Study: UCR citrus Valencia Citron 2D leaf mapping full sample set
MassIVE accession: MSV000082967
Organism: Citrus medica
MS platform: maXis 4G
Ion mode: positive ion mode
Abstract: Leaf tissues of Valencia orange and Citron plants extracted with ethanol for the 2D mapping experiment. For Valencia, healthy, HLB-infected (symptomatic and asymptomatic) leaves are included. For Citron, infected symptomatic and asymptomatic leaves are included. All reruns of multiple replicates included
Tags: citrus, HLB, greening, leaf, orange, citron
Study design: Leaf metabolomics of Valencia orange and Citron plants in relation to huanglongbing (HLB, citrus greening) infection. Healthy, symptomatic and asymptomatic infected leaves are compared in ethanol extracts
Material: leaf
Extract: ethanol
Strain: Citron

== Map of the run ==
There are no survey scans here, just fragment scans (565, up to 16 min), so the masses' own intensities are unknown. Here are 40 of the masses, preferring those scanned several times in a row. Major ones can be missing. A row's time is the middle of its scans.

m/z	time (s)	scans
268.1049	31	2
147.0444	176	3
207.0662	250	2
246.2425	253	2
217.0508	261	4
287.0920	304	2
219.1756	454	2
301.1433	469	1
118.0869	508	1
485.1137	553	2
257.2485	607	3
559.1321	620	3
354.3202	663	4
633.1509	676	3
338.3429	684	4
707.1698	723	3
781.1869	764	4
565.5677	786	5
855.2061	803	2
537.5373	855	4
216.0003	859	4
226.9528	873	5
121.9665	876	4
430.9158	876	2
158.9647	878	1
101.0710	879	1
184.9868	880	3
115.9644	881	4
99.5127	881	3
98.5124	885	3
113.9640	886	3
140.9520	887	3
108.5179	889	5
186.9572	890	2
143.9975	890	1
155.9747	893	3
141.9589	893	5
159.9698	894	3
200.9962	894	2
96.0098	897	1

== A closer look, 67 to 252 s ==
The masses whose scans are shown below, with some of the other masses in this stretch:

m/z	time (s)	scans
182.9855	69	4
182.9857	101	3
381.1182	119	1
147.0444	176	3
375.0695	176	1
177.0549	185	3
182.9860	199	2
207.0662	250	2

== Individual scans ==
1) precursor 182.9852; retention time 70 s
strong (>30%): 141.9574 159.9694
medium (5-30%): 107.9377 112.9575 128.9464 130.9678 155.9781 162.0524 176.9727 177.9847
Likely inorganic or metal-containing ion. Confidence 0.80.

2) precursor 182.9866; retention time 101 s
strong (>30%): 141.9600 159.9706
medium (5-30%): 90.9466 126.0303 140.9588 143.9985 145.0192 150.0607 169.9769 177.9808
Likely inorganic or metal-containing ion. A better scan would help confirm this. Confidence 0.75.

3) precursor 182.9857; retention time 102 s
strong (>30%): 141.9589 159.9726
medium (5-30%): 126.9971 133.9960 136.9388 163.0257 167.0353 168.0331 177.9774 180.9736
Likely inorganic or metal-containing ion. A better scan would help confirm this. Confidence 0.78.

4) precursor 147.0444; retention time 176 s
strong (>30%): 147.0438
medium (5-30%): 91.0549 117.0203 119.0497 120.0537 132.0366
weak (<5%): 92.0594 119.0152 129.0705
Ion formula C9H7O2+; adduct and structure open. A better scan would help confirm this. Confidence 0.96.
Fragment ions:
- m/z 91.0549 C7H7+ (loss of C2O2)
- m/z 119.0497 C8H7O+ (loss of CO)
- m/z 147.0438 precursor

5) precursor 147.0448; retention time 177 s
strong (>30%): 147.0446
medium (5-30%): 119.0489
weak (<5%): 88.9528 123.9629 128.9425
Ion formula probably C9H7O2+. Confidence 0.54.
Fragment ions:
- m/z 119.0489 C8H7O+ (loss of CO)
- m/z 147.0446 precursor

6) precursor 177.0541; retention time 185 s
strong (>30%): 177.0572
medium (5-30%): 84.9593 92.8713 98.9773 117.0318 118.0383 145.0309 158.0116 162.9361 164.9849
Losses from the precursor: C2H4O2 to 117.0318. Formula: undetermined. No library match.

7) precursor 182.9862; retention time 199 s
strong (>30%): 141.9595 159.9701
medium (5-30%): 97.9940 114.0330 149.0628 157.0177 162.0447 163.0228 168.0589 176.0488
Ion formula probably C9H4NaOS+. A better scan would help confirm this. Some main peaks are unassigned, so the spectrum may be mixed.

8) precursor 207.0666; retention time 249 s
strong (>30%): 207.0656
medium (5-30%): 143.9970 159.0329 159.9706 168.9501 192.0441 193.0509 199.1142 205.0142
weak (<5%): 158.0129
Ion formula C11H11O4+; adduct and structure open. A better scan would help confirm this.

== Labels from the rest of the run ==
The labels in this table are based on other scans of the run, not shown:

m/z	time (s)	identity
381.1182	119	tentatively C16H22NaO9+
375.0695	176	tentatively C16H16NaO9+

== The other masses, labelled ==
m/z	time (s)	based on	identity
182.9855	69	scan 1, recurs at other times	probably an inorganic or metal-containing ion (perhaps background, or a peak's tail)
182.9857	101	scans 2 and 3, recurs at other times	probably an inorganic or metal-containing ion (perhaps background, or a peak's tail)
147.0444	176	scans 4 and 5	probably C9H7O2+
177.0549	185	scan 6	unlabelled
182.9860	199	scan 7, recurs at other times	tentatively C9H4NaOS+ (the spectrum may be mixed) (perhaps background, or a peak's tail)
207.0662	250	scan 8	probably C11H11O4+